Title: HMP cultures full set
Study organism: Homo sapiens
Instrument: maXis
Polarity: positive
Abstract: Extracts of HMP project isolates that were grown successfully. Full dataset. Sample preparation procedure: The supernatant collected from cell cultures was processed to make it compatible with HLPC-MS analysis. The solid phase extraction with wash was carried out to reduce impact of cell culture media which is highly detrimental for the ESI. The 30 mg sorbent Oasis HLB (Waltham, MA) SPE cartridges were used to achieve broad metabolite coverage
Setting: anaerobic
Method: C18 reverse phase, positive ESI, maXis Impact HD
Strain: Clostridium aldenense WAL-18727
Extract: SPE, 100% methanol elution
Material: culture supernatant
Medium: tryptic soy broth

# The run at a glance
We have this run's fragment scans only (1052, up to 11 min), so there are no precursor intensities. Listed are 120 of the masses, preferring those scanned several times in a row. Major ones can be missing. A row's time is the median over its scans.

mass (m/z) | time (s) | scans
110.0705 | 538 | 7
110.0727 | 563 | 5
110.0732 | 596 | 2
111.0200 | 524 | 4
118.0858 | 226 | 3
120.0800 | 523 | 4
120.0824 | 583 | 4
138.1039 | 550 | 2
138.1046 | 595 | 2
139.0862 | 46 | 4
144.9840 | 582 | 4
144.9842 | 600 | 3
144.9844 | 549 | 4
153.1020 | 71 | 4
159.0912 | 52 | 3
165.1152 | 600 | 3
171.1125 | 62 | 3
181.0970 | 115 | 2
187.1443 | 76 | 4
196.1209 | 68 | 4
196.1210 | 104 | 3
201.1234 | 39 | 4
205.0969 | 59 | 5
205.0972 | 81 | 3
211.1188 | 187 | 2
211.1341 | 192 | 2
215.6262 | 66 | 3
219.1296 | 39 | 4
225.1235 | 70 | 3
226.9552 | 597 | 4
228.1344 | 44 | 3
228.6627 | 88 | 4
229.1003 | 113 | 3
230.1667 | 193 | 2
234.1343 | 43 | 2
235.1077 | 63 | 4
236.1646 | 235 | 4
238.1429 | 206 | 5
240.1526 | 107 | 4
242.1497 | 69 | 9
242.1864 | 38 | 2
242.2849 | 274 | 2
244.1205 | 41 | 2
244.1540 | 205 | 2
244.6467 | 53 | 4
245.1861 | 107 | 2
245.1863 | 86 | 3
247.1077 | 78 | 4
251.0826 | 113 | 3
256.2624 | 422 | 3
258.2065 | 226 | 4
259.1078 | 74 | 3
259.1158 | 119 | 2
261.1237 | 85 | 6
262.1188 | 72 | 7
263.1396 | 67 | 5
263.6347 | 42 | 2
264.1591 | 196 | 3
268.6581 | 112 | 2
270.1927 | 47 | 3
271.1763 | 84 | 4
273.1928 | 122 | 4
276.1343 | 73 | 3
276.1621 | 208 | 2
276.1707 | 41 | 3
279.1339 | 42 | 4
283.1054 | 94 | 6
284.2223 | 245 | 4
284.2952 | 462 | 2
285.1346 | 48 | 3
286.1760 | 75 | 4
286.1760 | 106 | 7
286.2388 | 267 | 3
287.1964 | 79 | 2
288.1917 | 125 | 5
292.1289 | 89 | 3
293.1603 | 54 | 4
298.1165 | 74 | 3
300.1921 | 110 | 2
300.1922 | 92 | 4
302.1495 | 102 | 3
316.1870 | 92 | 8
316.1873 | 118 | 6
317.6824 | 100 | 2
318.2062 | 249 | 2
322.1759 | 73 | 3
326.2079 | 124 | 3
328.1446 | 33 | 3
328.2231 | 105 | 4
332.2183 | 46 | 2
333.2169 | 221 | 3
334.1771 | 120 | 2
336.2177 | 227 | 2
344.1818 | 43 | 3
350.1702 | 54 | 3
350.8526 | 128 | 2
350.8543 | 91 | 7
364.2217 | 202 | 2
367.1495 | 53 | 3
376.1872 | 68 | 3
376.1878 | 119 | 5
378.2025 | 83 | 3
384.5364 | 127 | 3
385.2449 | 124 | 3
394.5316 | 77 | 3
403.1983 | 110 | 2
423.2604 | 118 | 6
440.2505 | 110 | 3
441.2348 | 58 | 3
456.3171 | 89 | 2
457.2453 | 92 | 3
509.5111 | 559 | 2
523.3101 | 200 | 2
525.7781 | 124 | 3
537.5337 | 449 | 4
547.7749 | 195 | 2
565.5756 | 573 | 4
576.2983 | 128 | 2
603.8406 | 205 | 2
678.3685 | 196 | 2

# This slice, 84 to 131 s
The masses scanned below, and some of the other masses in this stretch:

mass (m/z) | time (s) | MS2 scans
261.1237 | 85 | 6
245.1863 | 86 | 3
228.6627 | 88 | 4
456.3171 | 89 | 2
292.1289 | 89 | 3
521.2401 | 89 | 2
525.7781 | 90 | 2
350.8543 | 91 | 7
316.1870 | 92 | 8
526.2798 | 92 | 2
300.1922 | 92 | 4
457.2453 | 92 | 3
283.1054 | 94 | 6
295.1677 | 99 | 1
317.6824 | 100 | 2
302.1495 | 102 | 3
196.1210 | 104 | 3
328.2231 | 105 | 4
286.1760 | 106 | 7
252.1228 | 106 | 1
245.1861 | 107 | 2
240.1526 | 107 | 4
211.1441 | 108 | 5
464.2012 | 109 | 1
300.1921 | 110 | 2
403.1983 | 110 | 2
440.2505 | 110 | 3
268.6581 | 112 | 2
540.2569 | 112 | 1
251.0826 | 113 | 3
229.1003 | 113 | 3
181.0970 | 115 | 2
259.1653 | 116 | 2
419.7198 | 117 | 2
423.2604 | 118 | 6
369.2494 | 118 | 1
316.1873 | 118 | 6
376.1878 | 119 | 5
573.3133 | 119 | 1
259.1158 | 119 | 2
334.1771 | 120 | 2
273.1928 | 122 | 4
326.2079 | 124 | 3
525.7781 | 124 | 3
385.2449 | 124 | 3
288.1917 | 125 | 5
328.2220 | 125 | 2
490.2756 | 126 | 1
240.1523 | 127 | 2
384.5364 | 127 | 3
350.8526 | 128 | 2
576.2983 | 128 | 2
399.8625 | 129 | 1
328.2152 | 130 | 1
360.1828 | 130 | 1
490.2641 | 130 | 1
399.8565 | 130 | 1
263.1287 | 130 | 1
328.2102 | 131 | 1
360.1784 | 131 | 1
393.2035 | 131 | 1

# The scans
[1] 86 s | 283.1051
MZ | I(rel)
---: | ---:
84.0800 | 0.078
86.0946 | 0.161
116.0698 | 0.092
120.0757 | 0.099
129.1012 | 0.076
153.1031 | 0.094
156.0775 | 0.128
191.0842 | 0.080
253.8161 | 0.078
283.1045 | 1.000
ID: Ion formula C14H16N2NaO3+; adduct and structure open. Another ion of the same compound would help confirm this.

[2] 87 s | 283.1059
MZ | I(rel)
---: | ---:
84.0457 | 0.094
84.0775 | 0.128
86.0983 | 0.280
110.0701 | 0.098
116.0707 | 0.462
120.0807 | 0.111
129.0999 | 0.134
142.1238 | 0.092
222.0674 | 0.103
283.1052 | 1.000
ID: Ion formula C14H16N2NaO3+; adduct and structure open. Another ion of the same compound would help confirm this.

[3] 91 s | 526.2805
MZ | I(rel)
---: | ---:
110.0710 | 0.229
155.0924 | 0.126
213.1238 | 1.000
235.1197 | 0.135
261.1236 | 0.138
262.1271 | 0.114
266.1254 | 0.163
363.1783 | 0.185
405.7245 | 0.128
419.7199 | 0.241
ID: Unknown.

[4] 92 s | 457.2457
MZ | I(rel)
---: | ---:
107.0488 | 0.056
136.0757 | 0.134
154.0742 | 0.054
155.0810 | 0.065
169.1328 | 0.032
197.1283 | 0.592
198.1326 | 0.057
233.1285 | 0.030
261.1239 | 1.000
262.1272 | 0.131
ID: Tentatively Mabetailiamide, CC(C)C1NC(=O)C2CCCN2C(=O)C(Cc2ccc(O)cc2)NC(=O)C2CCCN2C1=O or a related isomer (C24H32N4O5, [M+H]+). Estimated probability 0.60. Likely class: Carboxylic acids and derivatives.
Peak assignments:
  107.0488 C7H7O+
  136.0757 C8H10NO+
  155.0810 C7H11N2O2+
  197.1283 C10H17N2O2+
  261.1239 C14H17N2O3+

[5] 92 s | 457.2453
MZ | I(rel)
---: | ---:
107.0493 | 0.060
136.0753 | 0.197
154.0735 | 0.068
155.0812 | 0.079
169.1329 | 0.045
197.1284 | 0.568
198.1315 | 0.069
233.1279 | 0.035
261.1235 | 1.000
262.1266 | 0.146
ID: Tentatively Mabetailiamide, CC(C)C1NC(=O)C2CCCN2C(=O)C(Cc2ccc(O)cc2)NC(=O)C2CCCN2C1=O or a related isomer (C24H32N4O5, [M+H]+). Estimated probability 0.60. Likely class: Carboxylic acids and derivatives.
Peak assignments:
  107.0493 C7H7O+
  136.0753 C8H10NO+
  155.0812 C7H11N2O2+
  169.1329 C9H17N2O+
  197.1284 C10H17N2O2+
  261.1235 C14H17N2O3+

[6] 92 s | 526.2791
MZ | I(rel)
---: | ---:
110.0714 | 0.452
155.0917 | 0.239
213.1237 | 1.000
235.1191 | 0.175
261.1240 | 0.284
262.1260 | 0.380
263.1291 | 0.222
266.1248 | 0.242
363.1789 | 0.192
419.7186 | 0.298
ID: No confident match or formula.

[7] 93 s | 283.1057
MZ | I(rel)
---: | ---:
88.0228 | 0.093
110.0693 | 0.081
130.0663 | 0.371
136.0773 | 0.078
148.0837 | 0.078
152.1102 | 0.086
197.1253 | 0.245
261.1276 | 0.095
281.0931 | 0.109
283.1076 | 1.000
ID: Not annotated.

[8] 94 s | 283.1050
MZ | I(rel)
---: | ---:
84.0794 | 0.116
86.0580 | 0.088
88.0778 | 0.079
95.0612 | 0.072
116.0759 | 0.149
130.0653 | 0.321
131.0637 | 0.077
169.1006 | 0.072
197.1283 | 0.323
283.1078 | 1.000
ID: Small ions: 169.1006 C13H13+, 130.0653 C9H8N+, 95.0612 C5H7N2+, 84.0794 C5H10N+. Possible markers: 130.0653 (indole methylene), 84.0794 (lysine or pipecolate immonium).

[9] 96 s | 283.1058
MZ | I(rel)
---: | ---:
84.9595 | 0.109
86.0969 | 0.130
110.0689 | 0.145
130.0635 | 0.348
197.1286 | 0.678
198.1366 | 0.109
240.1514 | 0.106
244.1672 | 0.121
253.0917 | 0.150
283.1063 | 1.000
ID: Ion formula C14H16N2NaO3+; adduct and structure open. Another ion of the same compound would help confirm this.

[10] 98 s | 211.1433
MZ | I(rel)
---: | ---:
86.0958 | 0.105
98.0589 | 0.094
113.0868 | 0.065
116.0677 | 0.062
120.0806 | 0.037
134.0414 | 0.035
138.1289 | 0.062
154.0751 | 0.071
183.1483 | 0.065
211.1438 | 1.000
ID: Tentatively Cyclo(proline-leucine), CC(C)CC1NC(=O)C2CCCN2C1=O or a related isomer (C11H18N2O2, [M+H]+).

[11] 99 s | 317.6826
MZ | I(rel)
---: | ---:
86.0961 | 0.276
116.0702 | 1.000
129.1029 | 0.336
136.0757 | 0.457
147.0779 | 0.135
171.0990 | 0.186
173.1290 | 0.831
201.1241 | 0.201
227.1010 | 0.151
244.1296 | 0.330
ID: Small ions: 116.0702 C5H10NO2+, 86.0961 C5H12N+. Possible markers: 86.0961 (leucine or isoleucine immonium).

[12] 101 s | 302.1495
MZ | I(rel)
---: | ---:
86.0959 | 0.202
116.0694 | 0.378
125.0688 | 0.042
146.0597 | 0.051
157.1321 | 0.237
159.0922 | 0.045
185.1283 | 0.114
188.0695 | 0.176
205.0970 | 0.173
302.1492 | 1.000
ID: C16H20N3O3+; most likely C16H19N3O3 as [M+H]+. No structure assigned. Estimated probability 0.94. Likely class: Carboxylic acids and derivatives.
Peak assignments:
  86.0959 C5H12N+
  116.0694 C5H10NO2+
  146.0597 C9H8NO+
  159.0922 C10H11N2+
  188.0695 C11H10NO2+
  205.0970 C11H13N2O2+
  302.1492 C16H20N3O3+ (precursor)
Possible structures for C16H19N3O3 [M+H]+ (probability):
  0.47 prolyltryptophan, O=C(O)C(Cc1c[nH]c2ccccc12)NC(=O)C1CCCN1
  0.06 trp-pro, NC(Cc1c[nH]c2ccccc12)C(=O)N1CCCC1C(=O)O
  0.47 other

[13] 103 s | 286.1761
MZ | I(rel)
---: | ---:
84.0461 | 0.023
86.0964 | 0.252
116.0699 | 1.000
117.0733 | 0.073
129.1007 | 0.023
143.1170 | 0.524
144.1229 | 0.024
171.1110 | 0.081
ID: C13H24N3O4+; most likely C13H23N3O4 as [M+H]+. No structure assigned. Estimated probability 1.00. Likely class: Carboxylic acids and derivatives.
Peak assignments:
  86.0964 C5H12N+
  116.0699 C5H10NO2+
  143.1170 C7H15N2O+
Possible structures for C13H23N3O4 [M+H]+ (probability):
  0.26 Gly-Leu-Pro, CC(C)CC(NC(=O)CN)C(=O)N1CCCC1C(=O)O
  0.11 Gly-Ile-Pro, CCC(C)C(NC(=O)CN)C(=O)N1CCCC1C(=O)O
  0.05 CC(C)CC(N)C(=O)NCC(=O)N1CCCC1C(=O)O
  0.58 other

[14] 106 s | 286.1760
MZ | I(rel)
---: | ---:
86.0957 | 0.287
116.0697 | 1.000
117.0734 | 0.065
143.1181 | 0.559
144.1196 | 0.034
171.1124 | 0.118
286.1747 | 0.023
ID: C13H24N3O4+; most likely C13H23N3O4 as [M+H]+. No structure assigned. Estimated probability 0.97. Likely class: Carboxylic acids and derivatives.
Peak assignments:
  86.0957 C5H12N+
  116.0697 C5H10NO2+
  143.1181 C7H15N2O+
  171.1124 C8H15N2O2+
  286.1747 C13H24N3O4+ (precursor)
Possible structures for C13H23N3O4 [M+H]+ (probability):
  0.14 Gly-Leu-Pro, CC(C)CC(NC(=O)CN)C(=O)N1CCCC1C(=O)O
  0.09 Ala-Val-Pro, CC(N)C(=O)NC(C(=O)N1CCCC1C(=O)O)C(C)C
  0.06 Gly-Ile-Pro, CCC(C)C(NC(=O)CN)C(=O)N1CCCC1C(=O)O
  0.06 CC(C)CC(N)C(=O)NCC(=O)N1CCCC1C(=O)O
  0.03 Val-Ala-Pro, CC(NC(=O)C(N)C(C)C)C(=O)N1CCCC1C(=O)O
  0.62 other

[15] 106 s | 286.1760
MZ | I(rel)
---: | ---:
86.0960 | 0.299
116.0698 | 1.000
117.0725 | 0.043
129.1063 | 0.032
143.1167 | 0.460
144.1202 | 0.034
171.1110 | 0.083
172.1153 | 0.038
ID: C13H24N3O4+; most likely C13H23N3O4 as [M+H]+. No structure assigned. Estimated probability 1.00. Likely class: Carboxylic acids and derivatives.
Peak assignments:
  86.0960 C5H12N+
  116.0698 C5H10NO2+
  143.1167 C7H15N2O+
  171.1110 C8H15N2O2+
Possible structures for C13H23N3O4 [M+H]+ (probability):
  0.26 Gly-Leu-Pro, CC(C)CC(NC(=O)CN)C(=O)N1CCCC1C(=O)O
  0.11 Gly-Ile-Pro, CCC(C)C(NC(=O)CN)C(=O)N1CCCC1C(=O)O
  0.05 CC(C)CC(N)C(=O)NCC(=O)N1CCCC1C(=O)O
  0.58 other

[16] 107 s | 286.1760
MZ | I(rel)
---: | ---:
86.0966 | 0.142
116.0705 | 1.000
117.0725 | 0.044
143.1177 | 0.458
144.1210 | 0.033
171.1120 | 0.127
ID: C13H24N3O4+; most likely C13H23N3O4 as [M+H]+. No structure assigned. Estimated probability 0.98. Likely class: Carboxylic acids and derivatives.
Peak assignments:
  86.0966 C5H12N+
  116.0705 C5H10NO2+
  143.1177 C7H15N2O+
  171.1120 C8H15N2O2+
Possible structures for C13H23N3O4 [M+H]+ (probability):
  0.14 Gly-Leu-Pro, CC(C)CC(NC(=O)CN)C(=O)N1CCCC1C(=O)O
  0.09 Ala-Val-Pro, CC(N)C(=O)NC(C(=O)N1CCCC1C(=O)O)C(C)C
  0.06 Gly-Ile-Pro, CCC(C)C(NC(=O)CN)C(=O)N1CCCC1C(=O)O
  0.06 CC(C)CC(N)C(=O)NCC(=O)N1CCCC1C(=O)O
  0.03 Val-Ala-Pro, CC(NC(=O)C(N)C(C)C)C(=O)N1CCCC1C(=O)O
  0.62 other

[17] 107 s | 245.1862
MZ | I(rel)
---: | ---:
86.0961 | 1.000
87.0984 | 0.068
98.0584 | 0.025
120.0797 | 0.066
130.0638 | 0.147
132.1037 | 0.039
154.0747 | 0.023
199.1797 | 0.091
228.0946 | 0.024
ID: C12H25N2O3+; most likely C12H24N2O3 as [M+H]+. No structure assigned. Estimated probability 0.95. Likely class: Carboxylic acids and derivatives.
Peak assignments:
  86.0961 C5H12N+
  120.0797 C8H10N+
  130.0638 C9H8N+
  199.1797 C11H23N2O+

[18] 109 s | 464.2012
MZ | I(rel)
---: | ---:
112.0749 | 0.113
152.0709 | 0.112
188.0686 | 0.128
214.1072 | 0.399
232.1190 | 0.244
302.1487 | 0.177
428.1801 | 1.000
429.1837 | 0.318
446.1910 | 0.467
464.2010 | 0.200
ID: Losses from the precursor: H2O to 446.1910, 2 H2O to 428.1801, C6H10O5 to 302.1487. Small ions: 152.0709 C8H10NO2+.

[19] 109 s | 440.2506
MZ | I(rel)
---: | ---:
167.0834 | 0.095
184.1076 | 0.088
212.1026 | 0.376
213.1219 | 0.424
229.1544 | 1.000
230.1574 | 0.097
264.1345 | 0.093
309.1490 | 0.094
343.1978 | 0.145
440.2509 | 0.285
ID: C20H34N5O6+; most likely C20H33N5O6 as [M+H]+. No structure assigned. Estimated probability 0.96.
Peak assignments:
  184.1076 C8H14N3O2+
  212.1026 C9H14N3O3+
  213.1219 C10H17N2O3+
  229.1544 C11H21N2O3+
  264.1345 C13H18N3O3+
  343.1978 C15H27N4O5+
  440.2509 C20H34N5O6+ (precursor)
Possible structures for C20H33N5O6 [M+H]+ (probability):
  0.09 CC(C)CC(NC(=O)C1CCCN1C(=O)C(CC(N)=O)NC(=O)C1CCCN1)C(=O)O (in silico)
  0.06 CCC(C)C(NC(=O)C1CCCN1C(=O)C(CC(N)=O)NC(=O)C1CCCN1)C(=O)O (in silico)
  0.85 other

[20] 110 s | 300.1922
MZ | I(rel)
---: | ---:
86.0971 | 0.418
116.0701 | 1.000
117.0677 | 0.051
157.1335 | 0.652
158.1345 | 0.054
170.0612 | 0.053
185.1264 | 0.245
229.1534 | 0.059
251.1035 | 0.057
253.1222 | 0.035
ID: C14H26N3O4+; most likely C14H25N3O4 as [M+H]+. No structure assigned. Estimated probability 0.95. Likely class: Carboxylic acids and derivatives.
Peak assignments:
  86.0971 C5H12N+
  116.0701 C5H10NO2+
  157.1335 C8H17N2O+
  229.1534 C11H21N2O3+
Possible structures for C14H25N3O4 [M+H]+ (probability):
  0.11 Ala-Ile-Pro, CCC(C)C(NC(=O)C(C)N)C(=O)N1CCCC1C(=O)O
  0.09 Ala-Leu-Pro, CC(C)CC(NC(=O)C(C)N)C(=O)N1CCCC1C(=O)O
  0.80 other

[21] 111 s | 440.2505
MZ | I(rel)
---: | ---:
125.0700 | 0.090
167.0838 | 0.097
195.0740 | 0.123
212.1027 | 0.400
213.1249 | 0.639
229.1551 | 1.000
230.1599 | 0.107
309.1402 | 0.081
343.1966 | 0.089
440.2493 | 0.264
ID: C20H34N5O6+; most likely C20H33N5O6 as [M+H]+. No structure assigned. Estimated probability 0.94.
Peak assignments:
  125.0700 C6H9N2O+
  212.1027 C9H14N3O3+
  213.1249 C13H15N3+•
  229.1551 C11H21N2O3+
  343.1966 C15H27N4O5+
  440.2493 C20H34N5O6+ (precursor)
Possible structures for C20H33N5O6 [M+H]+ (probability):
  0.09 CC(C)CC(NC(=O)C1CCCN1C(=O)C(CC(N)=O)NC(=O)C1CCCN1)C(=O)O (in silico)
  0.06 CCC(C)C(NC(=O)C1CCCN1C(=O)C(CC(N)=O)NC(=O)C1CCCN1)C(=O)O (in silico)
  0.85 other

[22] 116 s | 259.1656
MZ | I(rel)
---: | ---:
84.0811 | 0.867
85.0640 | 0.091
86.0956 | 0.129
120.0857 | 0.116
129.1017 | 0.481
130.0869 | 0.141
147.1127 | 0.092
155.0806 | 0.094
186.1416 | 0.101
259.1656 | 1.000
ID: C12H23N2O4+; most likely C12H22N2O4 as [M+H]+. No structure assigned. Estimated probability 0.95. Likely class: Carboxylic acids and derivatives.
Peak assignments:
  84.0811 C5H10N+
  85.0640 C5H9O+
  86.0956 C5H12N+
  129.1017 C6H13N2O+
  130.0869 C6H12NO2+
  147.1127 C6H15N2O2+
  155.0806 C7H11N2O2+
  259.1656 C12H23N2O4+ (precursor)
Possible structures for C12H22N2O4 [M+H]+ (probability):
  0.14 N6-Cyclopentyloxycarbon-yl-lysine (Cyc), NC(CCCCNC(=O)OC1CCCC1)C(=O)O
  0.03 NCCCCC(NC(=O)C1CCOCC1)C(=O)O (in silico)
  0.83 other

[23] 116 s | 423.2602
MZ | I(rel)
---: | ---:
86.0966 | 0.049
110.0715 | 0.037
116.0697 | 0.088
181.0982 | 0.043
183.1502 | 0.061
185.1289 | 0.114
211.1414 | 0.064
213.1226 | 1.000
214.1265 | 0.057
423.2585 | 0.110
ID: C21H35N4O5+; most likely C21H34N4O5 as [M+H]+. No structure assigned. Estimated probability 0.94. Likely class: Polypeptides.
Peak assignments:
  86.0966 C5H12N+
  116.0697 C5H10NO2+
  185.1289 C9H17N2O2+
  213.1226 C10H17N2O3+
  423.2585 C21H35N4O5+ (precursor)
Possible structures for C21H34N4O5 [M+H]+ (probability):
  0.08 CCC(C)C(NC(=O)C1CCCN1)C(=O)N1CCCC1C(=O)N1CCCC1C(=O)O (in silico)
  0.04 CC(C)CC(NC(=O)C1CCCN1)C(=O)N1CCCC1C(=O)N1CCCC1C(=O)O (in silico)
  0.88 other

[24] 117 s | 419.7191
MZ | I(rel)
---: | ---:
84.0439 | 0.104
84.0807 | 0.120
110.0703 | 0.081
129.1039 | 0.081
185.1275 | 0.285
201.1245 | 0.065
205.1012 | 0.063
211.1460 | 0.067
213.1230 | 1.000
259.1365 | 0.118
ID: Small ions: 84.0807 C5H10N+, 84.0439 C4H6NO+.

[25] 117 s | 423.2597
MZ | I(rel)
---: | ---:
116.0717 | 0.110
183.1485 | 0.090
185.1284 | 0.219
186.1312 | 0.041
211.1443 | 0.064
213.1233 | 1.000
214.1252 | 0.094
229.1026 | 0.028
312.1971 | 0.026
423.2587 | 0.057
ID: C21H35N4O5+; most likely C21H34N4O5 as [M+H]+. No structure assigned. Estimated probability 0.95. Likely class: Polypeptides.
Peak assignments:
  183.1485 C10H19N2O+
  185.1284 C9H17N2O2+
  211.1443 C11H19N2O2+
  213.1233 C10H17N2O3+
  423.2587 C21H35N4O5+ (precursor)
Possible structures for C21H34N4O5 [M+H]+ (probability):
  0.08 CCC(C)C(NC(=O)C1CCCN1)C(=O)N1CCCC1C(=O)N1CCCC1C(=O)O (in silico)
  0.04 CC(C)CC(NC(=O)C1CCCN1)C(=O)N1CCCC1C(=O)N1CCCC1C(=O)O (in silico)
  0.88 other

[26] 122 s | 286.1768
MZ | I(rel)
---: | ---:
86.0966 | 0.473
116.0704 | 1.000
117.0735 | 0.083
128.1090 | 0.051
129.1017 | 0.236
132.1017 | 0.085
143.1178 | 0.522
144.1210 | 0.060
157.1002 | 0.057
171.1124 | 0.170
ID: Ion formula C13H24N3O4+; adduct and structure open. Estimated probability 1.00. Likely class: Carboxylic acids and derivatives. May be an in-source fragment.
Peak assignments:
  86.0966 C5H12N+
  116.0704 C5H10NO2+
  129.1017 C6H13N2O+
  132.1017 C6H14NO2+
  143.1178 C7H15N2O+
  157.1002 C12H13+
  171.1124 C8H15N2O2+

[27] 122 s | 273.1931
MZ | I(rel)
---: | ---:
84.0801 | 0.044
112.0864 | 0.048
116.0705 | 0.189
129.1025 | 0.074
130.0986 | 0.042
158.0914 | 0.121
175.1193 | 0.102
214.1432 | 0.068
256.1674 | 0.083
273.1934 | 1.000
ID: C12H25N4O3+; most likely C12H24N4O3 as [M+H]+. No structure assigned. Estimated probability 0.98. Likely class: Carboxylic acids and derivatives.
Peak assignments:
  84.0801 C5H10N+
  112.0864 C5H10N3+
  116.0705 C5H10NO2+
  129.1025 C6H13N2O+
  158.0914 C6H12N3O2+
  175.1193 C6H15N4O2+
  214.1432 C11H20NO3+
  273.1934 C12H25N4O3+ (precursor)
Possible structures for C12H24N4O3 [M+H]+ (probability):
  0.11 Arg-C6:0, CCCCCC(=O)NC(CCCNC(=N)N)C(=O)O (in silico)
  0.89 other

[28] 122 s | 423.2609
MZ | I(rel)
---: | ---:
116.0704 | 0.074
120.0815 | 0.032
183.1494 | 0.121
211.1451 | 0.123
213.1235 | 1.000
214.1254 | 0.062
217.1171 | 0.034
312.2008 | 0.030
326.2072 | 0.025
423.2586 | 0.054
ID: C21H35N4O5+; most likely C21H34N4O5 as [M+H]+. No structure assigned. Estimated probability 0.98. Likely class: Polypeptides.
Peak assignments:
  116.0704 C5H10NO2+
  183.1494 C10H19N2O+
  211.1451 C11H19N2O2+
  213.1235 C10H17N2O3+
  423.2586 C21H35N4O5+ (precursor)
Possible structures for C21H34N4O5 [M+H]+ (probability):
  0.08 CCC(C)C(NC(=O)C1CCCN1)C(=O)N1CCCC1C(=O)N1CCCC1C(=O)O (in silico)
  0.04 CC(C)CC(NC(=O)C1CCCN1)C(=O)N1CCCC1C(=O)N1CCCC1C(=O)O (in silico)
  0.88 other

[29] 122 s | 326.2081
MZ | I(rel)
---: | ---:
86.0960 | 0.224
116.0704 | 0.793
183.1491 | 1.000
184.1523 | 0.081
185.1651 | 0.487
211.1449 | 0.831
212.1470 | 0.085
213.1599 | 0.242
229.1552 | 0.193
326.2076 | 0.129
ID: C16H28N3O4+; most likely C16H27N3O4 as [M+H]+. No structure assigned. Estimated probability 0.99.
Peak assignments:
  86.0960 C5H12N+
  116.0704 C5H10NO2+
  183.1491 C10H19N2O+
  185.1651 C10H21N2O+
  211.1449 C11H19N2O2+
  213.1599 C11H21N2O2+
  229.1552 C11H21N2O3+
Possible structures for C16H27N3O4 [M+H]+ (probability):
  0.22 Pro-Ile-Pro, CCC(C)C(NC(=O)C1CCCN1)C(=O)N1CCCC1C(=O)O
  0.11 Pro-Leu-Pro, CC(C)CC(NC(=O)C1CCCN1)C(=O)N1CCCC1C(=O)O
  0.07 Ile-Pro-Pro, CCC(C)C(N)C(=O)N1CCCC1C(=O)N1CCCC1C(=O)O
  0.60 other

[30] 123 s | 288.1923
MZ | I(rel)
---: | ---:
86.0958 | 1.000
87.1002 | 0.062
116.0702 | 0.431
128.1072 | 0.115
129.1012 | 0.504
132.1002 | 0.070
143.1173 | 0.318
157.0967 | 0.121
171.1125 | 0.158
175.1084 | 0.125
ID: C13H26N3O4+; most likely C13H25N3O4 as [M+H]+. No structure assigned. Estimated probability 0.95. Likely class: Polypeptides.
Peak assignments:
  86.0958 C5H12N+
  116.0702 C5H10NO2+
  128.1072 C7H14NO+
  129.1012 C6H13N2O+
  143.1173 C7H15N2O+
  157.0967 C7H13N2O2+
  171.1125 C8H15N2O2+
  175.1084 C7H15N2O3+
Possible structures for C13H25N3O4 [M+H]+ (probability):
  0.28 Leu-Gly-Val, CC(C)CC(N)C(=O)NCC(=O)NC(C(=O)O)C(C)C
  0.17 Ile-Gly-Val, CCC(C)C(N)C(=O)NCC(=O)NC(C(=O)O)C(C)C
  0.55 other

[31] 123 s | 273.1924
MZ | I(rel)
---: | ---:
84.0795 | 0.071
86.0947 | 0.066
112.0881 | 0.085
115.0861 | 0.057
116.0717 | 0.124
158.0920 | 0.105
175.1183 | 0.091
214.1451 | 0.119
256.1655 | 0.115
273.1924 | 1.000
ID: C12H25N4O3+; most likely C12H24N4O3 as [M+H]+. No structure assigned.

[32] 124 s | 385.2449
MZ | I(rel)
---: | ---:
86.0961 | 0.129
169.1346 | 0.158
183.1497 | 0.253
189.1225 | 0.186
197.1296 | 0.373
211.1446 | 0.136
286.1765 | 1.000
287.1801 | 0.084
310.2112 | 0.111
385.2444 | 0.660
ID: C18H33N4O5+; most likely C18H32N4O5 as [M+H]+. No structure assigned. Estimated probability 0.99. Likely class: Polypeptides.
Peak assignments:
  86.0961 C5H12N+
  183.1497 C10H19N2O+
  189.1225 C8H17N2O3+
  211.1446 C11H19N2O2+
  286.1765 C13H24N3O4+
  310.2112 C16H28N3O3+
  385.2444 C18H33N4O5+ (precursor)
Possible structures for C18H32N4O5 [M+H]+ (probability):
  0.15 CC(C)CC(NC(=O)C1CCCN1C(=O)C(N)C(C)C)C(=O)NCC(=O)O (in silico)
  0.04 CCC(C)C(NC(=O)C1CCCN1C(=O)C(N)C(C)C)C(=O)NCC(=O)O (in silico)
  0.81 other

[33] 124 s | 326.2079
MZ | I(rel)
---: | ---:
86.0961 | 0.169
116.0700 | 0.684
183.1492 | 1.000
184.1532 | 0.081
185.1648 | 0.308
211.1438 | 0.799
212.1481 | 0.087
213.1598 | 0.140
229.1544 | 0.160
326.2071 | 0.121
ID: C16H28N3O4+; most likely C16H27N3O4 as [M+H]+. No structure assigned. Estimated probability 0.99.
Peak assignments:
  86.0961 C5H12N+
  116.0700 C5H10NO2+
  183.1492 C10H19N2O+
  185.1648 C10H21N2O+
  211.1438 C11H19N2O2+
  213.1598 C11H21N2O2+
  229.1544 C11H21N2O3+
  326.2071 C16H28N3O4+ (precursor)
Possible structures for C16H27N3O4 [M+H]+ (probability):
  0.22 Pro-Ile-Pro, CCC(C)C(NC(=O)C1CCCN1)C(=O)N1CCCC1C(=O)O
  0.11 Pro-Leu-Pro, CC(C)CC(NC(=O)C1CCCN1)C(=O)N1CCCC1C(=O)O
  0.07 Ile-Pro-Pro, CCC(C)C(N)C(=O)N1CCCC1C(=O)N1CCCC1C(=O)O
  0.60 other

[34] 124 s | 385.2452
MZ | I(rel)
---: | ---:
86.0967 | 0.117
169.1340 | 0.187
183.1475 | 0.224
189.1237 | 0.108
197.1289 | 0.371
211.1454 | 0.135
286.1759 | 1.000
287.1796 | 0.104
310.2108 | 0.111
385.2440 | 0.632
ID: C18H33N4O5+; most likely C18H32N4O5 as [M+H]+. No structure assigned. Estimated probability 1.00. Likely class: Polypeptides.
Peak assignments:
  86.0967 C5H12N+
  169.1340 C9H17N2O+
  183.1475 C10H19N2O+
  189.1237 C8H17N2O3+
  197.1289 C10H17N2O2+
  286.1759 C13H24N3O4+
  310.2108 C16H28N3O3+
  385.2440 C18H33N4O5+ (precursor)
Possible structures for C18H32N4O5 [M+H]+ (probability):
  0.15 CC(C)CC(NC(=O)C1CCCN1C(=O)C(N)C(C)C)C(=O)NCC(=O)O (in silico)
  0.04 CCC(C)C(NC(=O)C1CCCN1C(=O)C(N)C(C)C)C(=O)NCC(=O)O (in silico)
  0.81 other

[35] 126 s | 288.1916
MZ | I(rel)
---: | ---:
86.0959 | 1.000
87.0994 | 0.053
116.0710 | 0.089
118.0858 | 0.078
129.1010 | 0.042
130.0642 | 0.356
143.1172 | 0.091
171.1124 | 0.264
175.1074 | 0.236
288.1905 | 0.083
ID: C13H26N3O4+; most likely C13H25N3O4 as [M+H]+. No structure assigned. Estimated probability 0.95.
Peak assignments:
  86.0959 C5H12N+
  116.0710 C5H10NO2+
  118.0858 C5H12NO2+
  129.1010 C6H13N2O+
  130.0642 C9H8N+
  143.1172 C7H15N2O+
  171.1124 C8H15N2O2+
  175.1074 C7H15N2O3+
  288.1905 C13H26N3O4+ (precursor)
Possible structures for C13H25N3O4 [M+H]+ (probability):
  0.10 Gly-Val-Leu, CC(C)CC(NC(=O)C(NC(=O)CN)C(C)C)C(=O)O
  0.08 Gly-Leu-Val, CC(C)CC(NC(=O)CN)C(=O)NC(C(=O)O)C(C)C
  0.07 Leu-Gly-Val, CC(C)CC(N)C(=O)NCC(=O)NC(C(=O)O)C(C)C
  0.06 Gly-Ile-Val, CCC(C)C(NC(=O)CN)C(=O)NC(C(=O)O)C(C)C
  0.05 Gly-Val-Ile, CCC(C)C(NC(=O)C(NC(=O)CN)C(C)C)C(=O)O
  0.64 other

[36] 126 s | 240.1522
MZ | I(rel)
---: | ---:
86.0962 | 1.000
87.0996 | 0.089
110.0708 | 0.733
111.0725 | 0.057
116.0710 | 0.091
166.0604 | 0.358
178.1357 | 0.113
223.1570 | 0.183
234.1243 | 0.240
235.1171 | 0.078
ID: Small ions: 86.0962 C5H12N+. Possible markers: 86.0962 (leucine or isoleucine immonium).

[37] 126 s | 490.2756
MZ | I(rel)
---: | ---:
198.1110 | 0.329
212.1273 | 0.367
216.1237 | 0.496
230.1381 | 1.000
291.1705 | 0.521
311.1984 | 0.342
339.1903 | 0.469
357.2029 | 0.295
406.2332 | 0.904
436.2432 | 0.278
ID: C22H40N3O9+; most likely C22H39N3O9 as [M+H]+. No structure assigned. Estimated probability 0.88. Likely class: Carboxylic acids and derivatives.
Peak assignments:
  198.1110 C10H16NO3+
  212.1273 C11H18NO3+
  216.1237 C10H18NO4+
  230.1381 C11H20NO4+
  339.1903 C17H27N2O5+
  357.2029 C17H29N2O6+
  406.2332 C21H32N3O5+
  436.2432 C22H34N3O6+

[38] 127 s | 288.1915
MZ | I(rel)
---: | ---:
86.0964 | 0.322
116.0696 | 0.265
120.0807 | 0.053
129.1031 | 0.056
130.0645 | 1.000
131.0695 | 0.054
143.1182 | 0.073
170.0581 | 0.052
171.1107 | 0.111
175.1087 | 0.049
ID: C13H26N3O4+; most likely C13H25N3O4 as [M+H]+. No structure assigned. Estimated probability 0.95.
Peak assignments:
  86.0964 C5H12N+
  116.0696 C5H10NO2+
  120.0807 C8H10N+
  129.1031 C6H13N2O+
  130.0645 C9H8N+
  143.1182 C7H15N2O+
Possible structures for C13H25N3O4 [M+H]+ (probability):
  0.14 Ile-Gly-Val, CCC(C)C(N)C(=O)NCC(=O)NC(C(=O)O)C(C)C
  0.13 Leu-Gly-Val, CC(C)CC(N)C(=O)NCC(=O)NC(C(=O)O)C(C)C
  0.73 other

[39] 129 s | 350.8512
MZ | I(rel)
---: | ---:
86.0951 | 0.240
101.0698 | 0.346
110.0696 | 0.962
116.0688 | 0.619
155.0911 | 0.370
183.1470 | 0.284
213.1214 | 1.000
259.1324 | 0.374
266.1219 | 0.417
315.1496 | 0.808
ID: Small ions: 101.0698 C4H9N2O+, 86.0951 C5H12N+. Possible markers: 86.0951 (leucine or isoleucine immonium).

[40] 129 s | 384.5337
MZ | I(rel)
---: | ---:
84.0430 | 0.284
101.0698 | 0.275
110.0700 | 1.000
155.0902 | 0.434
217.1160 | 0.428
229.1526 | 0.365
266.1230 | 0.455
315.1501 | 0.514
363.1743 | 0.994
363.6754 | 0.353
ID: Small ions: 101.0698 C4H9N2O+.

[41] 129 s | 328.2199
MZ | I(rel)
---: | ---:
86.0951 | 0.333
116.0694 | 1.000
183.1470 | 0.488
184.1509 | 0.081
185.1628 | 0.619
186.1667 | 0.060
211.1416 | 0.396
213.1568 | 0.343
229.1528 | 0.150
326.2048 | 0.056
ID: Small ions: 116.0694 C5H10NO2+, 86.0951 C5H12N+. Possible markers: 86.0951 (leucine or isoleucine immonium).

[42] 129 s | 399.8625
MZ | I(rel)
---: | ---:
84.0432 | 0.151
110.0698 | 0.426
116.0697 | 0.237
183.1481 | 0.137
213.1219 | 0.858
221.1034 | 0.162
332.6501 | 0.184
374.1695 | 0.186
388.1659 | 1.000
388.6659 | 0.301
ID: Small ions: 116.0697 C5H10NO2+.

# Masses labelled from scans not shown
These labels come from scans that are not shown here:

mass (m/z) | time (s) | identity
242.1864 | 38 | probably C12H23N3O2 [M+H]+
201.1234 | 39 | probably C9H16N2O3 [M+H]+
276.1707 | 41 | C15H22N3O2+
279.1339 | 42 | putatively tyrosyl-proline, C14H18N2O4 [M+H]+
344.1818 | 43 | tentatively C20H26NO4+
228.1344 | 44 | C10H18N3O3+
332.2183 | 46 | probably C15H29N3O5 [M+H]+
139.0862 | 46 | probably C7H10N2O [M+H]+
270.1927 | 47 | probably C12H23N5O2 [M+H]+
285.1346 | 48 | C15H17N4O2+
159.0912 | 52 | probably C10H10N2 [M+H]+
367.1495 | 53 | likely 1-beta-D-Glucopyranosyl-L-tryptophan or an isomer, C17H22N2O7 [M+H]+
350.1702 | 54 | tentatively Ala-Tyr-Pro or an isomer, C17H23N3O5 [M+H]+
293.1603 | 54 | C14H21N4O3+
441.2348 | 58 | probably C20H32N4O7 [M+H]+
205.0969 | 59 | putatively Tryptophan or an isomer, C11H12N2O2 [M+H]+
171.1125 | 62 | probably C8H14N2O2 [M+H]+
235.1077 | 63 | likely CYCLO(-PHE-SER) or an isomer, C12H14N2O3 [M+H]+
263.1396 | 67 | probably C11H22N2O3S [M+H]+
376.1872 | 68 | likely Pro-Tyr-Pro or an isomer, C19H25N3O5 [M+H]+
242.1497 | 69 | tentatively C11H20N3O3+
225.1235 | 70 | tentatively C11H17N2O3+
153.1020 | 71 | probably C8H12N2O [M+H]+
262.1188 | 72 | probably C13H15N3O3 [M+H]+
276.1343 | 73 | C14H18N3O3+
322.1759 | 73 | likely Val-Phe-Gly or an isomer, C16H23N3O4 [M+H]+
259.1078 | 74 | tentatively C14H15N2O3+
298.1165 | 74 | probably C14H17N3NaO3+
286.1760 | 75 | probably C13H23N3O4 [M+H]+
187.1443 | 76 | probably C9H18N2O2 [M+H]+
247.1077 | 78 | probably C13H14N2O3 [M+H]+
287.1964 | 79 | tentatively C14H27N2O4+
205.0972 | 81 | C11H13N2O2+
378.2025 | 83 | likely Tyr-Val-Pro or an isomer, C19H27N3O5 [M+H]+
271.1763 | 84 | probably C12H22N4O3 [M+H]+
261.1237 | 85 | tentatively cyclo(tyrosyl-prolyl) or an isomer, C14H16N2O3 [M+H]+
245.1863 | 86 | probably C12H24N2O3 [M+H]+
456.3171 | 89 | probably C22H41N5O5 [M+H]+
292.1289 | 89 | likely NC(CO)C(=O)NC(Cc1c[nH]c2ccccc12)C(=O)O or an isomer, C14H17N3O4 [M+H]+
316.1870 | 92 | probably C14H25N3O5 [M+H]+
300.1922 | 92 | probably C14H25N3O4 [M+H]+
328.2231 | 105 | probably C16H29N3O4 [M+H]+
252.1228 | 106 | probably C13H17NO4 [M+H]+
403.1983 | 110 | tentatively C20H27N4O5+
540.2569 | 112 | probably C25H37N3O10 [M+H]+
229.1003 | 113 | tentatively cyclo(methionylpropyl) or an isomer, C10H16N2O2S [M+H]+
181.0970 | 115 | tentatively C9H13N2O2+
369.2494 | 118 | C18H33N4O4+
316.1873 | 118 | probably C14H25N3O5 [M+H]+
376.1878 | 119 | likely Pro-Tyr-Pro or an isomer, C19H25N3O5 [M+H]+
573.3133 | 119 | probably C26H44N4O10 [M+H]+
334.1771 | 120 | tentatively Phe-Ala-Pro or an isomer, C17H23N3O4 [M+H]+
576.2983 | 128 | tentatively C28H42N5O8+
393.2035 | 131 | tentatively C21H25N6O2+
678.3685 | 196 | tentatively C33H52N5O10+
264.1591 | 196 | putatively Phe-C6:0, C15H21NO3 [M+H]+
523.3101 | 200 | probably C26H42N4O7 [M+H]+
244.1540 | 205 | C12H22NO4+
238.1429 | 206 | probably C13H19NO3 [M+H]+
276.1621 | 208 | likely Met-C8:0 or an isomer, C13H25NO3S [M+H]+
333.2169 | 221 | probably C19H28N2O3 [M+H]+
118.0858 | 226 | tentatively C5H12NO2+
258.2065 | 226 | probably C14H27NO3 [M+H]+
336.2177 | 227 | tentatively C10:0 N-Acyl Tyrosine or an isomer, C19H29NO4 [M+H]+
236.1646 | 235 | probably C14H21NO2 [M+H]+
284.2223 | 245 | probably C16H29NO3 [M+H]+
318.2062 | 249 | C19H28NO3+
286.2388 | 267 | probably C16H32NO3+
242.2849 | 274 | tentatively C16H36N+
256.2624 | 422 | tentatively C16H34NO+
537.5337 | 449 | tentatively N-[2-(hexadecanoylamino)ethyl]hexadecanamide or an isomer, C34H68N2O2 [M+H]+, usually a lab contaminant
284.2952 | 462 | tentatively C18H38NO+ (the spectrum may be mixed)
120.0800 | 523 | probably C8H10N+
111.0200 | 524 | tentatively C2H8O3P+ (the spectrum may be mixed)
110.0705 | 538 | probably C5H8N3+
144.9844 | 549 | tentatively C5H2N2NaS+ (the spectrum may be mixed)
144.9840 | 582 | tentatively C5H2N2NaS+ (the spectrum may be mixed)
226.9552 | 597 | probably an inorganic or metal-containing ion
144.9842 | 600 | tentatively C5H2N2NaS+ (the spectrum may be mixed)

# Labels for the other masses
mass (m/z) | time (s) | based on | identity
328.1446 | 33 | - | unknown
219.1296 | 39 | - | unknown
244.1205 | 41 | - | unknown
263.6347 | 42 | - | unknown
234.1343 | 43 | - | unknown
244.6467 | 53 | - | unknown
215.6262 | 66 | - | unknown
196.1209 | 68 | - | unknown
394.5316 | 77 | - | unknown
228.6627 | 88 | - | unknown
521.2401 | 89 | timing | probably [2M+H]+ of the molecule that gives 261.1237 (tentatively cyclo(tyrosyl-prolyl) or an isomer)
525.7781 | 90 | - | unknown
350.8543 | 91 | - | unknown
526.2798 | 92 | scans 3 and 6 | unknown
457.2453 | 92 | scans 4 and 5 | tentatively Mabetailiamide or an isomer, C24H32N4O5 [M+H]+
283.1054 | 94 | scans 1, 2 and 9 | probably C14H16N2NaO3+
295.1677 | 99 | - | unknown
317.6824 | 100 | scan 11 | unknown
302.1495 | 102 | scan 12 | probably C16H19N3O3 [M+H]+
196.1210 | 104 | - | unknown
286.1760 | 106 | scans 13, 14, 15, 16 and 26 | probably C13H23N3O4 [M+H]+
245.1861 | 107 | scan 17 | probably C12H24N2O3 [M+H]+
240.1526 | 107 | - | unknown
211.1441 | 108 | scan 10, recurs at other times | tentatively Cyclo(proline-leucine) or an isomer, C11H18N2O2 [M+H]+ (perhaps background, or a peak's tail)
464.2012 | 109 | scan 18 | unknown
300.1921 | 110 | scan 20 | probably C14H25N3O4 [M+H]+
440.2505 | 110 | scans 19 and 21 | probably C20H33N5O6 [M+H]+
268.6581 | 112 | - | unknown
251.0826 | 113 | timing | probably [M+Na]+ of the molecule that gives 229.1003 (tentatively cyclo(methionylpropyl) or an isomer)
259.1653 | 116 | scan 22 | probably C12H22N2O4 [M+H]+
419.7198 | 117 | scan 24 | unknown
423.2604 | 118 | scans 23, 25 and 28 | probably C21H34N4O5 [M+H]+
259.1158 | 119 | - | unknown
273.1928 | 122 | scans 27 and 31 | probably C12H24N4O3 [M+H]+
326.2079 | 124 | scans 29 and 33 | probably C16H27N3O4 [M+H]+
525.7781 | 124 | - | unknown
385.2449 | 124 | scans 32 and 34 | probably C18H32N4O5 [M+H]+
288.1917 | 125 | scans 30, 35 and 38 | probably C13H25N3O4 [M+H]+
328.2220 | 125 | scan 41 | unknown
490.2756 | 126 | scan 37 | probably C22H39N3O9 [M+H]+
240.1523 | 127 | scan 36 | unknown
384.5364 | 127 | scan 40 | unknown
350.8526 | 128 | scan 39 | unknown
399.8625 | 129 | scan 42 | unknown
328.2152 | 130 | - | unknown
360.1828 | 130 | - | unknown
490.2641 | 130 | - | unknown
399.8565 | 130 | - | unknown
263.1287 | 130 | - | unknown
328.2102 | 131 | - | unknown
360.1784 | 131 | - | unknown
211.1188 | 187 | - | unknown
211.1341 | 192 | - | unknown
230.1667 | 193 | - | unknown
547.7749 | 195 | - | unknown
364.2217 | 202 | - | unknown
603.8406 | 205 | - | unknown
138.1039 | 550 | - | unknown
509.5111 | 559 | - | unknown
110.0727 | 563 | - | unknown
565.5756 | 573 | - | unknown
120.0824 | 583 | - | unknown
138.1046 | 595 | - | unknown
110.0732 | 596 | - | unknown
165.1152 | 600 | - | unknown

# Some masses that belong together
- At 85 s, 2 masses probably come from one molecule, tentatively cyclo(tyrosyl-prolyl) or an isomer (C14H16N2O3): 261.1237 [M+H]+ and 521.2401 [2M+H]+.
- At 113 s, 2 masses probably come from one molecule, tentatively cyclo(methionylpropyl) or an isomer (C10H16N2O2S): 229.1003 [M+H]+ and 251.0826 [M+Na]+.